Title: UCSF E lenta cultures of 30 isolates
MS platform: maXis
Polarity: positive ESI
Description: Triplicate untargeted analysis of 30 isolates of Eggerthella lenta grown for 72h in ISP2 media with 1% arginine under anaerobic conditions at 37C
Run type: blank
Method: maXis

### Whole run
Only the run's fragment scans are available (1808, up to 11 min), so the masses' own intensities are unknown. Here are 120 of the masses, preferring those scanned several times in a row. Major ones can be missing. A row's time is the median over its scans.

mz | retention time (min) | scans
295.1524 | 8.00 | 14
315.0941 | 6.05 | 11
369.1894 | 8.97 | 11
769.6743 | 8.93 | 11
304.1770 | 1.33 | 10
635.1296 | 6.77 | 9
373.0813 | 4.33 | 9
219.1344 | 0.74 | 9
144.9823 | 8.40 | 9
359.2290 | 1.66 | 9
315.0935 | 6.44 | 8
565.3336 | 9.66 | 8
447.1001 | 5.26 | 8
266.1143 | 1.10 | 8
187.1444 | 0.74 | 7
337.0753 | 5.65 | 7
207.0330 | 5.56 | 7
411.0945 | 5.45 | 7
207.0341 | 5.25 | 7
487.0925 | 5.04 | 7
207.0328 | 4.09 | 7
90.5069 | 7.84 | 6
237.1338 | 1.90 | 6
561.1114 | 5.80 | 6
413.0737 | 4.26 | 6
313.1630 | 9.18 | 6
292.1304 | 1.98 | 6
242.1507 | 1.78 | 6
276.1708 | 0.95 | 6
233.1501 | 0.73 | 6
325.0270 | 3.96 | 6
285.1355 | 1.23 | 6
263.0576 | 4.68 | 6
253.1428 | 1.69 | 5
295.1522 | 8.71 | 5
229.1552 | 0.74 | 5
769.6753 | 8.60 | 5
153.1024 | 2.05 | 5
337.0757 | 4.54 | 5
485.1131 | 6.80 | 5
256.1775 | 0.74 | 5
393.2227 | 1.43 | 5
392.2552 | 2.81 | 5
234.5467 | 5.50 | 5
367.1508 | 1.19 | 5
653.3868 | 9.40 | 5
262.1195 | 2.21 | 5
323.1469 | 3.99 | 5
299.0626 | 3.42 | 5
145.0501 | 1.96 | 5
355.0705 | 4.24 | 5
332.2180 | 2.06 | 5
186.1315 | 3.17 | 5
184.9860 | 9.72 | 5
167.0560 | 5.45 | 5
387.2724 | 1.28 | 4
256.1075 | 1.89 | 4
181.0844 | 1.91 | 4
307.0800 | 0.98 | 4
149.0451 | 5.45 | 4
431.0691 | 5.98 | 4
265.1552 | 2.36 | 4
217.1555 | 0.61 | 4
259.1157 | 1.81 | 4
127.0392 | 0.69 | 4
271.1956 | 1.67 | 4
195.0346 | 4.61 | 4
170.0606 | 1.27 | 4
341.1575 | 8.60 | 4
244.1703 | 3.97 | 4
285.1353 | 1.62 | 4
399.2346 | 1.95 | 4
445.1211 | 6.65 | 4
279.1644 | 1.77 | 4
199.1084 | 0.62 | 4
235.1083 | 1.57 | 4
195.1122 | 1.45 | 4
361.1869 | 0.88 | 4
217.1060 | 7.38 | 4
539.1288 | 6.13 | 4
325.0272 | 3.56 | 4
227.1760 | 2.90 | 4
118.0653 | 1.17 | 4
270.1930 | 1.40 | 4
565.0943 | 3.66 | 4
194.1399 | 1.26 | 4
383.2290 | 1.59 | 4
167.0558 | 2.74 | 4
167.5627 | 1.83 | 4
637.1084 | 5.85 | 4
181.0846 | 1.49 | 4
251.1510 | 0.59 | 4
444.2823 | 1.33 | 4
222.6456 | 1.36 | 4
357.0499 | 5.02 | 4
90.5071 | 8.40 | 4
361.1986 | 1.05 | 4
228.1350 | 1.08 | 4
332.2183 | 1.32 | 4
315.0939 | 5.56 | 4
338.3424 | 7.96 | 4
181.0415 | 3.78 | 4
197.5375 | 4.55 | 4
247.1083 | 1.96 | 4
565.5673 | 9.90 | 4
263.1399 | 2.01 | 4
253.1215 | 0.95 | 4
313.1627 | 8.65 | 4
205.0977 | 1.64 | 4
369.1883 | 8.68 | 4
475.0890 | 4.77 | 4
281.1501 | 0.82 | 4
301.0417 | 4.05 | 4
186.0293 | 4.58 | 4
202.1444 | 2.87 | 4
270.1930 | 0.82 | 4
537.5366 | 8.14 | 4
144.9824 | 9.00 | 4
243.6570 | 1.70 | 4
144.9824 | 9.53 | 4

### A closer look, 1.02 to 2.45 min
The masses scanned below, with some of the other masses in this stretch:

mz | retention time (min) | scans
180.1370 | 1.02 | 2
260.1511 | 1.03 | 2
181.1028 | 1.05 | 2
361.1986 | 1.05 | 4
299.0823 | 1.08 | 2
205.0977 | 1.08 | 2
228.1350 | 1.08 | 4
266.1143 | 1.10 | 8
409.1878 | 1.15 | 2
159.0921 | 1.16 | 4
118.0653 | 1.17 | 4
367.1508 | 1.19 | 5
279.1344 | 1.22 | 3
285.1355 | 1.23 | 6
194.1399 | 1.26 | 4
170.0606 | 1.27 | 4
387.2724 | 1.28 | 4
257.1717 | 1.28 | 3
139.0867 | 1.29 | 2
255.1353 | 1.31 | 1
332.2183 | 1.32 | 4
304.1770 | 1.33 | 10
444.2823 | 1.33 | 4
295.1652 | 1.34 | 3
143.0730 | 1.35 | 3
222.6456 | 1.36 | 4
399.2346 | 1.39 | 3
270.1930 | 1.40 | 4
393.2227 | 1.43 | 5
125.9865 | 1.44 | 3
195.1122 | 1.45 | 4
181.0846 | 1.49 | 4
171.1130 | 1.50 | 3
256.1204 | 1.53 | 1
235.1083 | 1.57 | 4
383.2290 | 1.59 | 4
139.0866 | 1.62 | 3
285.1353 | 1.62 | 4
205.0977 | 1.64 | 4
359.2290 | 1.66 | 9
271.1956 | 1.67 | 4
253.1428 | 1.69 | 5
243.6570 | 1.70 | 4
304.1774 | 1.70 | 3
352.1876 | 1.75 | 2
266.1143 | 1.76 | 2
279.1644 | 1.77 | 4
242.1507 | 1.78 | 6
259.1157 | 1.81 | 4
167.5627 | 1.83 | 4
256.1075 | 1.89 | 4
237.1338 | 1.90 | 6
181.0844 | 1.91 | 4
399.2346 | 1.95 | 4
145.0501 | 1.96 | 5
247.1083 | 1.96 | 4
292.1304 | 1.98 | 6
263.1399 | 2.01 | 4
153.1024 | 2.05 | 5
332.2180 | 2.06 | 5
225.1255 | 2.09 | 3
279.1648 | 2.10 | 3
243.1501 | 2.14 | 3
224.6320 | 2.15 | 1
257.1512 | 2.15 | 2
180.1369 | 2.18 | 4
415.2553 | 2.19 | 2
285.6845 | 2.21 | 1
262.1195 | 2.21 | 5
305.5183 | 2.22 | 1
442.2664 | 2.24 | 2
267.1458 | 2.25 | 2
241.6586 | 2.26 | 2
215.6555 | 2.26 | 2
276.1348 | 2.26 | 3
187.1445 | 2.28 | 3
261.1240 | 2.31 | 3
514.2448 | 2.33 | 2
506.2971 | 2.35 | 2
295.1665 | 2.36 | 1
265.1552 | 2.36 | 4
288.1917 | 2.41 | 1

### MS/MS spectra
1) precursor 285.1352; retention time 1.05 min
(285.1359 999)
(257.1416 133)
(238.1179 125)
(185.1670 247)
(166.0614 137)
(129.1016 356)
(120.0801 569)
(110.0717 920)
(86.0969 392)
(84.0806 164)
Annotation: Tentative composition C15H17N4O2+. Estimated probability 0.64.
Structure candidates for C15H16N4O2 [M+H]+, most likely first: CYCLO(-HIS-PHE), O=C1NC(Cc2cnc[nH]2)C(=O)NC1Cc1ccccc1 0.29; none of these 0.71
Peak assignments: 84.0806 C5H10N+; 86.0969 C5H12N+; 110.0717 C5H8N3+; 120.0801 C8H10N+; 166.0614 C7H8N3O2+; 257.1416 C14H17N4O+; 285.1359 C15H17N4O2+ (precursor)

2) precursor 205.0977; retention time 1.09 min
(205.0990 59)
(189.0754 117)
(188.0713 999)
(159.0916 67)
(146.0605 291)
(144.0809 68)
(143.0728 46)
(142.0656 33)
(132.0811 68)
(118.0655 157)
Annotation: [M+H]+ of Tryptophan (C11H12N2O2); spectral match. NC(Cc1c[nH]c2ccccc12)C(=O)O Could also be O=C(O)CNCc1c[nH]c2ccccc12.
Peak assignments: 118.0655 C8H8N+; 132.0811 C9H10N+; 142.0656 C10H8N+; 144.0809 C10H10N+; 146.0605 C9H8NO+; 159.0916 C10H11N2+; 188.0713 C11H10NO2+; 205.0990 C11H13N2O2+ (precursor)

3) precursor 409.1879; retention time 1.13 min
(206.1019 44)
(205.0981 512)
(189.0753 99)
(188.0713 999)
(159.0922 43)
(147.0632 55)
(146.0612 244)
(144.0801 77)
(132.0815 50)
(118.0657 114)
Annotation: Elutes with scan 2, and the two masses fit one molecule, C11H12N2O2, as [M+H]+ there and [2M+H]+ here. So this ion is probably C22H25N4O4+.
Peak assignments: 118.0657 C8H8N+; 132.0815 C9H10N+; 144.0801 C10H10N+; 146.0612 C9H8NO+; 159.0922 C10H11N2+; 188.0713 C11H10NO2+; 205.0981 C11H13N2O2+

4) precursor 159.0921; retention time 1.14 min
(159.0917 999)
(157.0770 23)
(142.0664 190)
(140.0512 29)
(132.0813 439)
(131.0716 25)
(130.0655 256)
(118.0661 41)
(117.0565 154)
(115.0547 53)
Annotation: Likely formula C10H10N2 ([M+H]+, ion C10H11N2+). Estimated probability 0.94.
Structure candidates for C10H10N2 [M+H]+, most likely first: 1,2,3,4-tetrahydropyrrolo[2,3-b]indole, c1ccc2c3c([nH]c2c1)NCC3 0.29; 4-(1H-pyridin-4-ylidene)-1H-pyridine, C1=CC(=C2C=CNC=C2)C=CN1 0.07; 3-(aziridin-2-yl)-1H-indole, c1ccc2c(C3CN3)c[nH]c2c1 0.05; 1,2,3,4-tetrahydropyrrolo[3,4-b]indole, c1ccc2c3c([nH]c2c1)CNC3 0.05; 2-(1H-indol-3-yl)ethanimine, N=CCc1c[nH]c2ccccc12 0.04; none of these 0.50
Peak assignments: 115.0547 C9H7+; 118.0661 C8H8N+; 130.0655 C9H8N+; 132.0813 C9H10N+; 142.0664 C10H8N+; 159.0917 C10H11N2+ (precursor)

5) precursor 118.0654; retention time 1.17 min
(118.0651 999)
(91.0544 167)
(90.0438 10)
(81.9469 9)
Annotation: The ion is C8H8N+. Estimated probability 1.00.
Peak assignments: 91.0544 C7H7+; 118.0651 C8H8N+ (precursor)

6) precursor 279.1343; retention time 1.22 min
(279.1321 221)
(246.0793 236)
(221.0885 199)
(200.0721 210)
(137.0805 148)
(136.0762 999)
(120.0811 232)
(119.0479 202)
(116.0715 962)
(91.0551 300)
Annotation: C14H18N2O4, [M+H]+: tyrosyl-proline or an isomer (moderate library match). NC(Cc1ccc(O)cc1)C(=O)N1CCCC1C(=O)O. (Organic acids and derivatives / Carboxylic acids and derivatives).
Peak assignments: 91.0551 C7H7+; 116.0715 C5H10NO2+; 120.0811 C8H10N+; 136.0762 C8H10NO+; 279.1321 C14H19N2O4+ (precursor)

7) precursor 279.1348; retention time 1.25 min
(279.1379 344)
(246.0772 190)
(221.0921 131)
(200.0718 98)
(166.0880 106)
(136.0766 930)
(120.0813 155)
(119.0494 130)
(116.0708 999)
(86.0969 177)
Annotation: Level 3: C14H18N2O4 | [M+H]+ | tyrosyl-proline or isomer | NC(Cc1ccc(O)cc1)C(=O)N1CCCC1C(=O)O.
Peak assignments: 86.0969 C5H12N+; 116.0708 C5H10NO2+; 119.0494 C8H7O+; 120.0813 C8H10N+; 136.0766 C8H10NO+

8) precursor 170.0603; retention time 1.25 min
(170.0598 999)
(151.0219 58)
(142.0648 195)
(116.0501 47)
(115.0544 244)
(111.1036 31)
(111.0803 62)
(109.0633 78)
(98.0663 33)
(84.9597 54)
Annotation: Likely formula C11H7NO ([M+H]+, ion C11H8NO+). Estimated probability 0.92.
Peak assignments: 115.0544 C9H7+; 116.0501 C8H6N+; 142.0648 C10H8N+; 170.0598 C11H8NO+ (precursor)

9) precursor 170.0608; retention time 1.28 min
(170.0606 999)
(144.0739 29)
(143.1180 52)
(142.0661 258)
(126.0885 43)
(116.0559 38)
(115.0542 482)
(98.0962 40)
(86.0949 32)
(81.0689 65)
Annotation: Likely formula C11H7NO ([M+H]+, ion C11H8NO+). Estimated probability 0.96.
Peak assignments: 115.0542 C9H7+; 142.0661 C10H8N+; 170.0606 C11H8NO+ (precursor)

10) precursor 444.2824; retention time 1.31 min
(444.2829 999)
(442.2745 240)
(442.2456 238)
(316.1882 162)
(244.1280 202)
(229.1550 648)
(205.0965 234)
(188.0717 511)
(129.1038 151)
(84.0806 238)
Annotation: Likely formula C20H37N5O6 ([M+H]+, ion C20H38N5O6+). Estimated probability 0.95.
Peak assignments: 84.0806 C5H10N+; 188.0717 C11H10NO2+; 229.1550 C11H21N2O3+; 316.1882 C14H26N3O5+; 444.2829 C20H38N5O6+ (precursor)

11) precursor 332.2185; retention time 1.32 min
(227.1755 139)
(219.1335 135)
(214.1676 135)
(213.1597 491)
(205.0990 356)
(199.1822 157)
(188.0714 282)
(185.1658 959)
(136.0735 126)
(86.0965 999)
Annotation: Likely formula C15H29N3O5 ([M+H]+, ion C15H30N3O5+). Estimated probability 0.96.
Peak assignments: 86.0965 C5H12N+; 185.1658 C10H21N2O+; 213.1597 C11H21N2O2+; 219.1335 C9H19N2O4+; 227.1755 C12H23N2O2+

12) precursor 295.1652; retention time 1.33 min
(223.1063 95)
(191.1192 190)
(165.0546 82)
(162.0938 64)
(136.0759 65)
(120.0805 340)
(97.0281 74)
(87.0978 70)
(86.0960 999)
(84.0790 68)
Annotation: Likely formula C15H22N2O4 ([M+H]+, ion C15H23N2O4+). Estimated probability 0.91.
Structure candidates for C15H22N2O4 [M+H]+, most likely first: H-Leu-Tyr-OH, CC(C)CC(N)C(=O)NC(Cc1ccc(O)cc1)C(=O)O 0.14; Ile-Tyr, CCC(C)C(N)C(=O)NC(Cc1ccc(O)cc1)C(=O)O 0.04; none of these 0.82
Peak assignments: 86.0960 C5H12N+; 97.0281 C5H5O2+; 120.0805 C8H10N+; 136.0759 C8H10NO+; 165.0546 C9H9O3+; 191.1192 C11H15N2O+

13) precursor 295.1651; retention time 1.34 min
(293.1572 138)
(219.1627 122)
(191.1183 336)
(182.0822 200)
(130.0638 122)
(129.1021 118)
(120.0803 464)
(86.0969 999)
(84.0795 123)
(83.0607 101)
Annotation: [M+H]+ of C15H22N2O4; a weak lead is H-Leu-Tyr-OH, CC(C)CC(N)C(=O)NC(Cc1ccc(O)cc1)C(=O)O or something close to it. Estimated probability 0.58. Likely class: Carboxylic acids and derivatives.
Structure candidates for C15H22N2O4 [M+H]+, most likely first: H-Leu-Tyr-OH, CC(C)CC(N)C(=O)NC(Cc1ccc(O)cc1)C(=O)O 0.21; Ile-Tyr, CCC(C)C(N)C(=O)NC(Cc1ccc(O)cc1)C(=O)O 0.04; none of these 0.75
Peak assignments: 83.0607 C4H7N2+; 86.0969 C5H12N+; 120.0803 C8H10N+; 129.1021 C6H13N2O+; 182.0822 C9H12NO3+; 191.1183 C11H15N2O+; 219.1627 C14H21NO+•

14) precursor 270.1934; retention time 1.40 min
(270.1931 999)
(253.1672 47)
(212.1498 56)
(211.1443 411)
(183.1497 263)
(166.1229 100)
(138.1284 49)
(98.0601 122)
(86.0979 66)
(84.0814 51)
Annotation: Likely formula C12H23N5O2 ([M+H]+, ion C12H24N5O2+). Estimated probability 0.95. Likely class: Carboxylic acids and derivatives.
Structure candidates for C12H23N5O2 [M+H]+, most likely first: cyclo(L-Leu-Arg), CC(C)CC1NC(=O)C(CCCNC(=N)N)NC1=O 0.44; CCC(C)C1NC(=O)C(CCCNC(=N)N)NC1=O (in silico) 0.07; none of these 0.49
Peak assignments: 84.0814 C5H10N+; 98.0601 C5H8NO+; 138.1284 C9H16N+; 166.1229 C10H16NO+; 183.1497 C10H19N2O+; 211.1443 C11H19N2O2+; 253.1672 C12H21N4O2+; 270.1931 C12H24N5O2+ (precursor)

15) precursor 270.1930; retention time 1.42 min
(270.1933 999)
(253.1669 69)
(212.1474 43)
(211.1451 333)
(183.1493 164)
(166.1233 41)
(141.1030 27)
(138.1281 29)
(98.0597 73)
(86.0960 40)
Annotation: Likely formula C12H23N5O2 ([M+H]+, ion C12H24N5O2+). Estimated probability 0.96. Likely class: Carboxylic acids and derivatives.
Structure candidates for C12H23N5O2 [M+H]+, most likely first: cyclo(L-Leu-Arg), CC(C)CC1NC(=O)C(CCCNC(=N)N)NC1=O 0.44; CCC(C)C1NC(=O)C(CCCNC(=N)N)NC1=O (in silico) 0.07; none of these 0.49
Peak assignments: 86.0960 C5H12N+; 98.0597 C5H8NO+; 138.1281 C9H16N+; 141.1030 C7H13N2O+; 166.1233 C10H16NO+; 183.1493 C10H19N2O+; 211.1451 C11H19N2O2+; 253.1669 C12H21N4O2+; 270.1933 C12H24N5O2+ (precursor)

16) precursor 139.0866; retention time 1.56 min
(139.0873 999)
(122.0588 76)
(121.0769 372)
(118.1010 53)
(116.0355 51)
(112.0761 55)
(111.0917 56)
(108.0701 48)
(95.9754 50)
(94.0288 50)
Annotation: Likely formula C7H10N2O ([M+H]+, ion C7H11N2O+). Estimated probability 0.93.
Structure candidates for C7H10N2O [M+H]+, most likely first: 2,3,4,5-tetrahydro-1H-indazol-4-ol, OC1CC=CC2=C1CNN2 0.16; 4,5,6,7-tetrahydro-3H-cyclopenta[b]pyrazin-3-ol, OC1C=NC2=C(CCC2)N1 0.13; none of these 0.71
Peak assignments: 94.0288 C5H4NO+; 111.0917 C6H11N2+; 112.0761 C6H10NO+; 121.0769 C7H9N2+; 139.0873 C7H11N2O+ (precursor)

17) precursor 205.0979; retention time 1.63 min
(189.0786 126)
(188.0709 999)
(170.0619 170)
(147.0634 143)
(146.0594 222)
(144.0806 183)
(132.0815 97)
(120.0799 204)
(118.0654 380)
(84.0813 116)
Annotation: Likely formula C11H12N2O2 ([M+H]+, ion C11H13N2O2+). Estimated probability 0.90.
Structure candidates for C11H12N2O2 [M+H]+, most likely first: Tryptophan, NC(Cc1c[nH]c2ccccc12)C(=O)O 0.34; none of these 0.66
Peak assignments: 84.0813 C5H10N+; 118.0654 C8H8N+; 132.0815 C9H10N+; 144.0806 C10H10N+; 146.0594 C9H8NO+; 188.0709 C11H10NO2+; 189.0786 C11H11NO2+•

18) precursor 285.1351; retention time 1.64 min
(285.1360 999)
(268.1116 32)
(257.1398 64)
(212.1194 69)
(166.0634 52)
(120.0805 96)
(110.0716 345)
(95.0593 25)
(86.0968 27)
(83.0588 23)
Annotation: The ion is C15H17N4O2+. Estimated probability 1.00. Likely class: Carboxylic acids and derivatives.
Structure candidates, most likely first: CYCLO(-HIS-PHE), O=C1NC(Cc2cnc[nH]2)C(=O)NC1Cc1ccccc1 as [M+H]+ 0.49; Phe-his, NC(Cc1ccccc1)C(=O)NC(Cc1cnc[nH]1)C(=O)O as [M+H-H2O]+ 0.14; none of these 0.37
Peak assignments: 86.0968 C5H12N+; 110.0716 C5H8N3+; 120.0805 C8H10N+; 212.1194 C13H14N3+; 257.1398 C14H17N4O+; 285.1360 C15H17N4O2+ (precursor)

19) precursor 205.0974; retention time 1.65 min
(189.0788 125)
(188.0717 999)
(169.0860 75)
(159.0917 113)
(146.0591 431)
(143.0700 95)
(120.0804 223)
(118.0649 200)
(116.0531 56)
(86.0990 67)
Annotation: Likely formula C11H12N2O2 ([M+H]+, ion C11H13N2O2+). Estimated probability 0.90.
Structure candidates for C11H12N2O2 [M+H]+, most likely first: Tryptophan, NC(Cc1c[nH]c2ccccc12)C(=O)O 0.25; 2-(1H-indol-3-ylmethylamino)acetic acid, O=C(O)CNCc1c[nH]c2ccccc12 0.07; none of these 0.68
Peak assignments: 118.0649 C8H8N+; 120.0804 C8H10N+; 159.0917 C10H11N2+; 188.0717 C11H10NO2+; 189.0788 C11H11NO2+•

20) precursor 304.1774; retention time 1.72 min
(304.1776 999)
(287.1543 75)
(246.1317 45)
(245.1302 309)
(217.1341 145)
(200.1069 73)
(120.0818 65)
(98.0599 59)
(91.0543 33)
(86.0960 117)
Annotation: Likely formula C15H21N5O2 ([M+H]+, ion C15H22N5O2+). Estimated probability 0.75.
Structure candidates for C15H21N5O2 [M+H]+, most likely first: N=C(N)NCCCC1NC(=O)C(Cc2ccccc2)NC1=O 0.41; none of these 0.59
Peak assignments: 86.0960 C5H12N+; 91.0543 C7H7+; 98.0599 C5H8NO+; 120.0818 C8H10N+; 200.1069 C13H14NO+; 217.1341 C13H17N2O+; 245.1302 C14H17N2O2+; 304.1776 C15H22N5O2+ (precursor)

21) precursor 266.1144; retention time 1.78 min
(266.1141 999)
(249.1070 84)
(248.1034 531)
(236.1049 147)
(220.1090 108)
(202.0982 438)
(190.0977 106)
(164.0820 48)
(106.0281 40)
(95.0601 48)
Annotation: Likely formula C12H15N3O4 ([M+H]+, ion C12H16N3O4+). Estimated probability 0.89.
Peak assignments: 95.0601 C5H7N2+; 106.0281 C6H4NO+; 164.0820 C8H10N3O+; 190.0977 C10H12N3O+; 202.0982 C11H12N3O+; 220.1090 C11H14N3O2+; 236.1049 C11H14N3O3+; 248.1034 C12H14N3O3+; 266.1141 C12H16N3O4+ (precursor)

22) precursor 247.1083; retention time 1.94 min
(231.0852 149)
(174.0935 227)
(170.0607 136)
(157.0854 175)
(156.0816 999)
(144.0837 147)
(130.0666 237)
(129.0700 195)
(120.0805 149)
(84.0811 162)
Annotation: The ion is C13H15N2O3+. Estimated probability 0.96.
Structure candidates for C13H14N2O3 [M+H]+, most likely first: Hyrtioreticulin C, CC1NC(C(=O)O)Cc2c[nH]c3ccc(O)c1c23 0.05; NC1CCc2cccc3c2N(C1=O)C(C(=O)O)C3 0.05; CC1NC(C(=O)O)C(O)c2c1[nH]c1ccccc21 (in silico) 0.04; none of these 0.86
Peak assignments: 84.0811 C5H10N+; 120.0805 C8H10N+; 129.0700 C10H9+; 156.0816 C11H10N+; 170.0607 C11H8NO+

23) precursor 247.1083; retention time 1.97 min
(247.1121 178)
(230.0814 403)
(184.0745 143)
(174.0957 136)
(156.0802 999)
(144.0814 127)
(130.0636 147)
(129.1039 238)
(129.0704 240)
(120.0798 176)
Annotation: Likely formula C13H14N2O3 ([M+H]+, ion C13H15N2O3+). Estimated probability 0.94.
Structure candidates for C13H14N2O3 [M+H]+, most likely first: O=C(O)C1Cc2c([nH]c3ccccc23)C(CO)N1 0.50; O=C(O)C1Cc2c([nH]c3ccccc23)CN1CO 0.04; N-Acetyltryptophan, CC(=O)NC(Cc1c[nH]c2ccccc12)C(=O)O 0.03; none of these 0.43
Peak assignments: 129.0704 C10H9+; 144.0814 C10H10N+; 156.0802 C11H10N+; 230.0814 C13H12NO3+

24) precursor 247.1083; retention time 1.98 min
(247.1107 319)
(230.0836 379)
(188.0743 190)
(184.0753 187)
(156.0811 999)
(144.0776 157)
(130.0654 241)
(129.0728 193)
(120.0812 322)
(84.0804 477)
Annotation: Likely formula C13H14N2O3 ([M+H]+, ion C13H15N2O3+). Estimated probability 0.92.
Structure candidates for C13H14N2O3 [M+H]+, most likely first: O=C(O)C1Cc2c([nH]c3ccccc23)C(CO)N1 0.50; O=C(O)C1Cc2c([nH]c3ccccc23)CN1CO 0.04; N-Acetyltryptophan, CC(=O)NC(Cc1c[nH]c2ccccc12)C(=O)O 0.03; none of these 0.43
Peak assignments: 84.0804 C5H10N+; 120.0812 C8H10N+; 130.0654 C9H8N+; 156.0811 C11H10N+; 184.0753 C12H10NO+; 247.1107 C13H15N2O3+ (precursor)

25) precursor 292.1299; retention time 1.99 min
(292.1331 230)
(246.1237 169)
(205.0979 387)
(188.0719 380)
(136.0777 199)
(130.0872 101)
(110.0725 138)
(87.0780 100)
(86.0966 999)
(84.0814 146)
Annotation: Likely formula C14H17N3O4 ([M+H]+, ion C14H18N3O4+). Estimated probability 0.89. Likely class: Carboxylic acids and derivatives.
Structure candidates for C14H17N3O4 [M+H]+, most likely first: NC(CO)C(=O)NC(Cc1c[nH]c2ccccc12)C(=O)O 0.49; NC(COC(=O)C(N)Cc1c[nH]c2ccccc12)C(=O)O 0.04; none of these 0.47
Peak assignments: 84.0814 C5H10N+; 86.0966 C5H12N+; 130.0872 C6H12NO2+; 188.0719 C11H10NO2+; 205.0979 C11H13N2O2+; 246.1237 C13H16N3O2+; 292.1331 C14H18N3O4+ (precursor)

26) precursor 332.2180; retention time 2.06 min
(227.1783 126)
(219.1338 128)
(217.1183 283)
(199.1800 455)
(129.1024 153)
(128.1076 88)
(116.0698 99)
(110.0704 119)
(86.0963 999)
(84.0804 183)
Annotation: Likely formula C15H29N3O5 ([M+H]+, ion C15H30N3O5+). Estimated probability 0.96.
Peak assignments: 84.0804 C5H10N+; 86.0963 C5H12N+; 116.0698 C5H10NO2+; 128.1076 C7H14NO+; 129.1024 C6H13N2O+; 199.1800 C11H23N2O+; 217.1183 C9H17N2O4+; 219.1338 C9H19N2O4+

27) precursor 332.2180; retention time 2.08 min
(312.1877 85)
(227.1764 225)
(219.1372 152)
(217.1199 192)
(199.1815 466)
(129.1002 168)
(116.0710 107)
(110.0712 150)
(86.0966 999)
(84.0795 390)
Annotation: Likely formula C15H29N3O5 ([M+H]+, ion C15H30N3O5+). Estimated probability 0.95.
Peak assignments: 86.0966 C5H12N+; 110.0712 C5H8N3+; 116.0710 C5H10NO2+; 199.1815 C11H23N2O+; 217.1199 C9H17N2O4+; 227.1764 C12H23N2O2+

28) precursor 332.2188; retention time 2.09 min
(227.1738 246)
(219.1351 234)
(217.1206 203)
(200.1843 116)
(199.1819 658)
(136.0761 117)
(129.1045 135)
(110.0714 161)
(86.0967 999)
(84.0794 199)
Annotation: Likely formula C15H29N3O5 ([M+H]+, ion C15H30N3O5+). Estimated probability 0.96.
Peak assignments: 86.0967 C5H12N+; 110.0714 C5H8N3+; 136.0761 C8H10NO+; 199.1819 C11H23N2O+; 217.1206 C12H15N3O+•; 219.1351 C9H19N2O4+

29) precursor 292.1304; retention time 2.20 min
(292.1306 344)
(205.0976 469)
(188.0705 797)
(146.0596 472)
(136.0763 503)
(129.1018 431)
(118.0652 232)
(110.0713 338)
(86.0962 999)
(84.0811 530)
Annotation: Likely formula C14H17N3O4 ([M+H]+, ion C14H18N3O4+). Estimated probability 0.91. Likely class: Carboxylic acids and derivatives.
Structure candidates for C14H17N3O4 [M+H]+, most likely first: NC(CO)C(=O)NC(Cc1c[nH]c2ccccc12)C(=O)O 0.49; NC(COC(=O)C(N)Cc1c[nH]c2ccccc12)C(=O)O 0.04; none of these 0.47
Peak assignments: 84.0811 C5H10N+; 86.0962 C5H12N+; 110.0713 C5H8N3+; 118.0652 C8H8N+; 129.1018 C6H13N2O+; 136.0763 C8H10NO+; 146.0596 C9H8NO+; 188.0705 C11H10NO2+; 205.0976 C11H13N2O2+; 292.1306 C14H18N3O4+ (precursor)

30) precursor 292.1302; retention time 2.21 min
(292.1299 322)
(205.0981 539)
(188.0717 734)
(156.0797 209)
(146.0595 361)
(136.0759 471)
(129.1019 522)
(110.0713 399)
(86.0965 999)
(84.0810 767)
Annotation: Likely formula C14H17N3O4 ([M+H]+, ion C14H18N3O4+). Estimated probability 0.90. Likely class: Carboxylic acids and derivatives.
Structure candidates for C14H17N3O4 [M+H]+, most likely first: NC(CO)C(=O)NC(Cc1c[nH]c2ccccc12)C(=O)O 0.49; NC(COC(=O)C(N)Cc1c[nH]c2ccccc12)C(=O)O 0.04; none of these 0.47
Peak assignments: 84.0810 C5H10N+; 86.0965 C5H12N+; 110.0713 C5H8N3+; 129.1019 C6H13N2O+; 136.0759 C8H10NO+; 146.0595 C9H8NO+; 188.0717 C11H10NO2+; 205.0981 C11H13N2O2+; 292.1299 C14H18N3O4+ (precursor)

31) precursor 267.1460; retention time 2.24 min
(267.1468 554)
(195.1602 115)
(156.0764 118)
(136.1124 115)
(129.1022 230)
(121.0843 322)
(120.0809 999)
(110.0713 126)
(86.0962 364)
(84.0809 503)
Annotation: Tentative composition C12H19N4O3+. Estimated probability 0.76.
Peak assignments: 84.0809 C5H10N+; 86.0962 C5H12N+; 110.0713 C5H8N3+; 120.0809 C8H10N+; 129.1022 C6H13N2O+; 136.1124 C9H14N+; 156.0764 C6H10N3O2+; 195.1602 C10H19N4+; 267.1468 C12H19N4O3+ (precursor)

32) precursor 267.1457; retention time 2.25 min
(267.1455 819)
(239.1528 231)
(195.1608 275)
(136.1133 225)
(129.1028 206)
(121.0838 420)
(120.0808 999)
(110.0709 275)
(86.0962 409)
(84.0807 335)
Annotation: Tentative composition C12H19N4O3+. Estimated probability 0.76.
Peak assignments: 84.0807 C5H10N+; 86.0962 C5H12N+; 110.0709 C5H8N3+; 120.0808 C8H10N+; 129.1028 C6H13N2O+; 136.1133 C9H14N+; 195.1608 C10H19N4+; 267.1455 C12H19N4O3+ (precursor)

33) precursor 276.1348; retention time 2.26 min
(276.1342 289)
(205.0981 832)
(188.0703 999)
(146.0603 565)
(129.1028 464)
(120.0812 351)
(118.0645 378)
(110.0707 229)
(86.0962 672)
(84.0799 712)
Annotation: [M+H]+ of C14H17N3O3; a weak lead is Alanyl-tryptophan, CC(N)C(=O)NC(Cc1c[nH]c2ccccc12)C(=O)O or something close to it. Estimated probability 0.52. Likely class: Carboxylic acids and derivatives.
Structure candidates for C14H17N3O3 [M+H]+, most likely first: Alanyl-tryptophan, CC(N)C(=O)NC(Cc1c[nH]c2ccccc12)C(=O)O 0.36; CNCC(=O)NC(Cc1c[nH]c2ccccc12)C(=O)O 0.05; none of these 0.59
Peak assignments: 84.0799 C5H10N+; 86.0962 C5H12N+; 110.0707 C5H8N3+; 118.0645 C8H8N+; 120.0812 C8H10N+; 129.1028 C6H13N2O+; 146.0603 C9H8NO+; 188.0703 C11H10NO2+; 205.0981 C11H13N2O2+; 276.1342 C14H18N3O3+ (precursor)

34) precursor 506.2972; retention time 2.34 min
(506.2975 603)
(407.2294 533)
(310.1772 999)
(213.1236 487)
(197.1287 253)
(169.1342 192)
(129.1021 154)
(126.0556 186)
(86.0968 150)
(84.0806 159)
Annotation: Likely formula C25H39N5O6 ([M+H]+, ion C25H40N5O6+). Estimated probability 0.97. Likely class: Polypeptides.
Structure candidates for C25H39N5O6 [M+H]+, most likely first: CC(C)C(N)C(=O)N1CCCC1C(=O)N1CCCC1C(=O)N1CCCC1C(=O)N1CCCC1C(=O)O (in silico) 0.20; none of these 0.80
Peak assignments: 84.0806 C5H10N+; 86.0968 C5H12N+; 126.0556 C6H8NO2+; 129.1021 C6H13N2O+; 169.1342 C9H17N2O+; 197.1287 C10H17N2O2+; 213.1236 C10H17N2O3+; 310.1772 C15H24N3O4+; 407.2294 C20H31N4O5+; 506.2975 C25H40N5O6+ (precursor)

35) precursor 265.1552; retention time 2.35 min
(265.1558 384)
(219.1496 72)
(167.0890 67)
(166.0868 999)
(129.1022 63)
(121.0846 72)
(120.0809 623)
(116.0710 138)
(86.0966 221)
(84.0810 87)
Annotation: Level 3: related to the [M+H]+ ion of Glycyl-L-phenylalanine, NCC(=O)NC(Cc1ccccc1)C(=O)O, with +C3H6 (+42.0470 Da). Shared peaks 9, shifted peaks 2. Ion C14H21N2O3+, neutral C14H20N2O3. The scaffold is a hypothesis.
Peak assignments: 84.0810 C5H10N+; 86.0966 C5H12N+; 120.0809 C8H10N+; 129.1022 C6H13N2O+; 166.0868 C9H12NO2+; 219.1496 C13H19N2O+; 265.1558 C14H21N2O3+ (precursor)

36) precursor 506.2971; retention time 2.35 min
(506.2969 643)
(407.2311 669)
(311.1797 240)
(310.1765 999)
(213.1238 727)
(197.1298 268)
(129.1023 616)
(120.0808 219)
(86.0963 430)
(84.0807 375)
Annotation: Likely formula C25H39N5O6 ([M+H]+, ion C25H40N5O6+). Estimated probability 0.87.
Structure candidates for C25H39N5O6 [M+H]+, most likely first: CC(C)C(N)C(=O)N1CCCC1C(=O)N1CCCC1C(=O)N1CCCC1C(=O)N1CCCC1C(=O)O (in silico) 0.21; none of these 0.79
Peak assignments: 84.0807 C5H10N+; 86.0963 C5H12N+; 120.0808 C8H10N+; 129.1023 C6H13N2O+; 197.1298 C10H17N2O2+; 213.1238 C10H17N2O3+; 310.1765 C15H24N3O4+; 506.2969 C25H40N5O6+ (precursor)

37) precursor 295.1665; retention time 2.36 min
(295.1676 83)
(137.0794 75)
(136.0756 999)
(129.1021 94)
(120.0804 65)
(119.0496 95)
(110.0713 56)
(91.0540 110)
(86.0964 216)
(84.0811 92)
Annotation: Tentative: H-Tyr-Leu-OH (C15H22N2O4, [M+H]+), CC(C)CC(NC(=O)C(N)Cc1ccc(O)cc1)C(=O)O, or a close isomer. The spectrum does not separate it from H-Tyr-Ile-OH (CCC(C)C(NC(=O)C(N)Cc1ccc(O)cc1)C(=O)O). (Organic acids and derivatives / Carboxylic acids and derivatives).
Peak assignments: 84.0811 C5H10N+; 86.0964 C5H12N+; 91.0540 C7H7+; 119.0496 C8H7O+; 120.0804 C8H10N+; 129.1021 C6H13N2O+; 136.0756 C8H10NO+; 295.1676 C15H23N2O4+ (precursor)

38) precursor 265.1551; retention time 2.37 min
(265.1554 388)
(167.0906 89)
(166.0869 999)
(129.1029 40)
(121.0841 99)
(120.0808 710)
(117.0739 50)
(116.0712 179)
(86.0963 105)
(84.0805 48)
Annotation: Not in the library, but it fragments like Glycyl-L-phenylalanine (NCC(=O)NC(Cc1ccccc1)C(=O)O) offset by +42.0470 = +C3H6. (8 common, 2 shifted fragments) That gives C14H20N2O3 ([M+H]+). The formula is firmer than the structure.
Peak assignments: 84.0805 C5H10N+; 86.0963 C5H12N+; 120.0808 C8H10N+; 129.1029 C6H13N2O+; 166.0869 C9H12NO2+; 265.1554 C14H21N2O3+ (precursor)

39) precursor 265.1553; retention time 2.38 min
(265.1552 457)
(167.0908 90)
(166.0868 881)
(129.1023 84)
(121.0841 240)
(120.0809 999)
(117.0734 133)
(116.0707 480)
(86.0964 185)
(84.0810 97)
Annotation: Likely formula C14H20N2O3 ([M+H]+, ion C14H21N2O3+). Estimated probability 0.97. Likely class: Carboxylic acids and derivatives.
Peak assignments: 84.0810 C5H10N+; 86.0964 C5H12N+; 116.0707 C5H10NO2+; 120.0809 C8H10N+; 129.1023 C6H13N2O+; 166.0868 C9H12NO2+; 265.1552 C14H21N2O3+ (precursor)

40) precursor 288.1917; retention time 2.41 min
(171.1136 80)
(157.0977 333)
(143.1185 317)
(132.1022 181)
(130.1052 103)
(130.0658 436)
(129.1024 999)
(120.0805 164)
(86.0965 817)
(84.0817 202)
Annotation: Likely formula C13H25N3O4 ([M+H]+, ion C13H26N3O4+). Estimated probability 0.92.
Structure candidates for C13H25N3O4 [M+H]+, most likely first: Gly-Val-Leu, CC(C)CC(NC(=O)C(NC(=O)CN)C(C)C)C(=O)O 0.10; Gly-Leu-Val, CC(C)CC(NC(=O)CN)C(=O)NC(C(=O)O)C(C)C 0.08; Leu-Gly-Val, CC(C)CC(N)C(=O)NCC(=O)NC(C(=O)O)C(C)C 0.07; Gly-Ile-Val, CCC(C)C(NC(=O)CN)C(=O)NC(C(=O)O)C(C)C 0.06; Gly-Val-Ile, CCC(C)C(NC(=O)C(NC(=O)CN)C(C)C)C(=O)O 0.05; none of these 0.64
Peak assignments: 84.0817 C5H10N+; 86.0965 C5H12N+; 120.0805 C8H10N+; 129.1024 C6H13N2O+; 130.0658 C9H8N+; 132.1022 C6H14NO2+; 143.1185 C7H15N2O+; 157.0977 C7H13N2O2+; 171.1136 C8H15N2O2+

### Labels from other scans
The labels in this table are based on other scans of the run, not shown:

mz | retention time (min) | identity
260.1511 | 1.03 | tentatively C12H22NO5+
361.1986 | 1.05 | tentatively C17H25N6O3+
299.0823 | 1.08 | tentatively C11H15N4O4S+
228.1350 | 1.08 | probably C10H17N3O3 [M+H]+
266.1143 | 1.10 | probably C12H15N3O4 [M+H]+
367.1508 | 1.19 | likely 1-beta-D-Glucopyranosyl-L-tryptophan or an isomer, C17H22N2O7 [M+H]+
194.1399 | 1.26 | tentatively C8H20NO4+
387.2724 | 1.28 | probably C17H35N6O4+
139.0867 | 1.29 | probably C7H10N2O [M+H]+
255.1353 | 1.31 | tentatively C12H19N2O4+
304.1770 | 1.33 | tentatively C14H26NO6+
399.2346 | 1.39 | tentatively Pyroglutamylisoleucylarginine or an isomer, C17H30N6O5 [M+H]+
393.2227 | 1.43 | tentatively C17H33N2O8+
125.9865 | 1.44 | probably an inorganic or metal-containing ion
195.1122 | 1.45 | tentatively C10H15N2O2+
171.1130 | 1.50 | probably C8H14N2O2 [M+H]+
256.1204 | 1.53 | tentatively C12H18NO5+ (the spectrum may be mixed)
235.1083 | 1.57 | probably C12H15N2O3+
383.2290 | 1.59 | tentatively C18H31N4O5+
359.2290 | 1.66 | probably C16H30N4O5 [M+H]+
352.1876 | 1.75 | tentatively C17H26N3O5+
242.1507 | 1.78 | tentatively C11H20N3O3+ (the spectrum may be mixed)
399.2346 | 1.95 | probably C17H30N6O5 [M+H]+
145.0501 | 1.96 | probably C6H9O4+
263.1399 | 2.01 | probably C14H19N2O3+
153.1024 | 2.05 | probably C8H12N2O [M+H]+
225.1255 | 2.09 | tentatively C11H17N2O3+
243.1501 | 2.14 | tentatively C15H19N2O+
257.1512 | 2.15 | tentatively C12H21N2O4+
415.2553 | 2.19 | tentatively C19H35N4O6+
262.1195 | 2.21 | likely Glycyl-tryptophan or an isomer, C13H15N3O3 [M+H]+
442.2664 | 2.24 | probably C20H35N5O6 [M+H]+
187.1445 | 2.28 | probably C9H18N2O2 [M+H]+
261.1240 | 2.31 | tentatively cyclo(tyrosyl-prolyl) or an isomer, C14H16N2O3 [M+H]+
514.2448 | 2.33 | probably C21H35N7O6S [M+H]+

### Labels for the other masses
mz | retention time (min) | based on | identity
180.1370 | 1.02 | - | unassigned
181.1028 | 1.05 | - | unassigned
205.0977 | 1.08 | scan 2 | putatively Tryptophan or an isomer, C11H12N2O2 [M+H]+
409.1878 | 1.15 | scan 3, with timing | probably [2M+H]+ of the molecule that gives 205.0977 (putatively Tryptophan or an isomer)
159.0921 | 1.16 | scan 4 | probably C10H10N2 [M+H]+
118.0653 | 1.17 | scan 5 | C8H8N+
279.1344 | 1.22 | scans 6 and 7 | tentatively tyrosyl-proline or an isomer, C14H18N2O4 [M+H]+
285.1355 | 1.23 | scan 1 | tentatively C15H17N4O2+
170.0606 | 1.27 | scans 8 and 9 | probably C11H7NO [M+H]+
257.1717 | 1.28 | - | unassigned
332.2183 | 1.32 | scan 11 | probably C15H29N3O5 [M+H]+
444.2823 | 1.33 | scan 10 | probably C20H37N5O6 [M+H]+
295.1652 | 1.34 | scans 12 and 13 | tentatively H-Leu-Tyr-OH or an isomer, C15H22N2O4 [M+H]+
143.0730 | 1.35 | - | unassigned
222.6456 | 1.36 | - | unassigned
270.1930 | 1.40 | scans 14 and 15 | probably C12H23N5O2 [M+H]+
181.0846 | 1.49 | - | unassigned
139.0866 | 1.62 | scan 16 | probably C7H10N2O [M+H]+
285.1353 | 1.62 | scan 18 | C15H17N4O2+
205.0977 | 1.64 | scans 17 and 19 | probably C11H12N2O2 [M+H]+
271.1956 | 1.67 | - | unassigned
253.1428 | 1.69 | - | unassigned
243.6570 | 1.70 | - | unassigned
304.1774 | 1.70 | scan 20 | probably C15H21N5O2 [M+H]+
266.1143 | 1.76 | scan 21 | probably C12H15N3O4 [M+H]+
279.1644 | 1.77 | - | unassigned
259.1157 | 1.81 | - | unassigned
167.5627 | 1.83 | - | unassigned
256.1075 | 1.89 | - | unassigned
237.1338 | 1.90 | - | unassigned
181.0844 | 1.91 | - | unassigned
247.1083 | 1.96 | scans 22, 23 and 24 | probably C13H14N2O3 [M+H]+
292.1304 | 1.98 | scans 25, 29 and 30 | probably C14H17N3O4 [M+H]+
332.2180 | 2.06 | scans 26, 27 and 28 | probably C15H29N3O5 [M+H]+
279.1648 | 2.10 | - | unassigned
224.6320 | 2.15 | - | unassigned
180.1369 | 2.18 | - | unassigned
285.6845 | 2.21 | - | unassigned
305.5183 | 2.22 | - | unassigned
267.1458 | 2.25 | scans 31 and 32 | tentatively C12H19N4O3+
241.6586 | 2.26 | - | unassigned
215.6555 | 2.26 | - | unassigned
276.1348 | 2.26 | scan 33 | tentatively Alanyl-tryptophan or an isomer, C14H17N3O3 [M+H]+
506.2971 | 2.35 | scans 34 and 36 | probably C25H39N5O6 [M+H]+
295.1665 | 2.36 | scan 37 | tentatively H-Tyr-Leu-OH or an isomer, C15H22N2O4 [M+H]+
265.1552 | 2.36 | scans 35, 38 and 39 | probably C14H20N2O3 [M+H]+
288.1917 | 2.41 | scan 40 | probably C13H25N3O4 [M+H]+

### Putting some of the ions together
- At 1.08 min, 2 masses probably come from one molecule, putatively Tryptophan or an isomer (C11H12N2O2): 205.0977 [M+H]+ and 409.1878 [2M+H]+.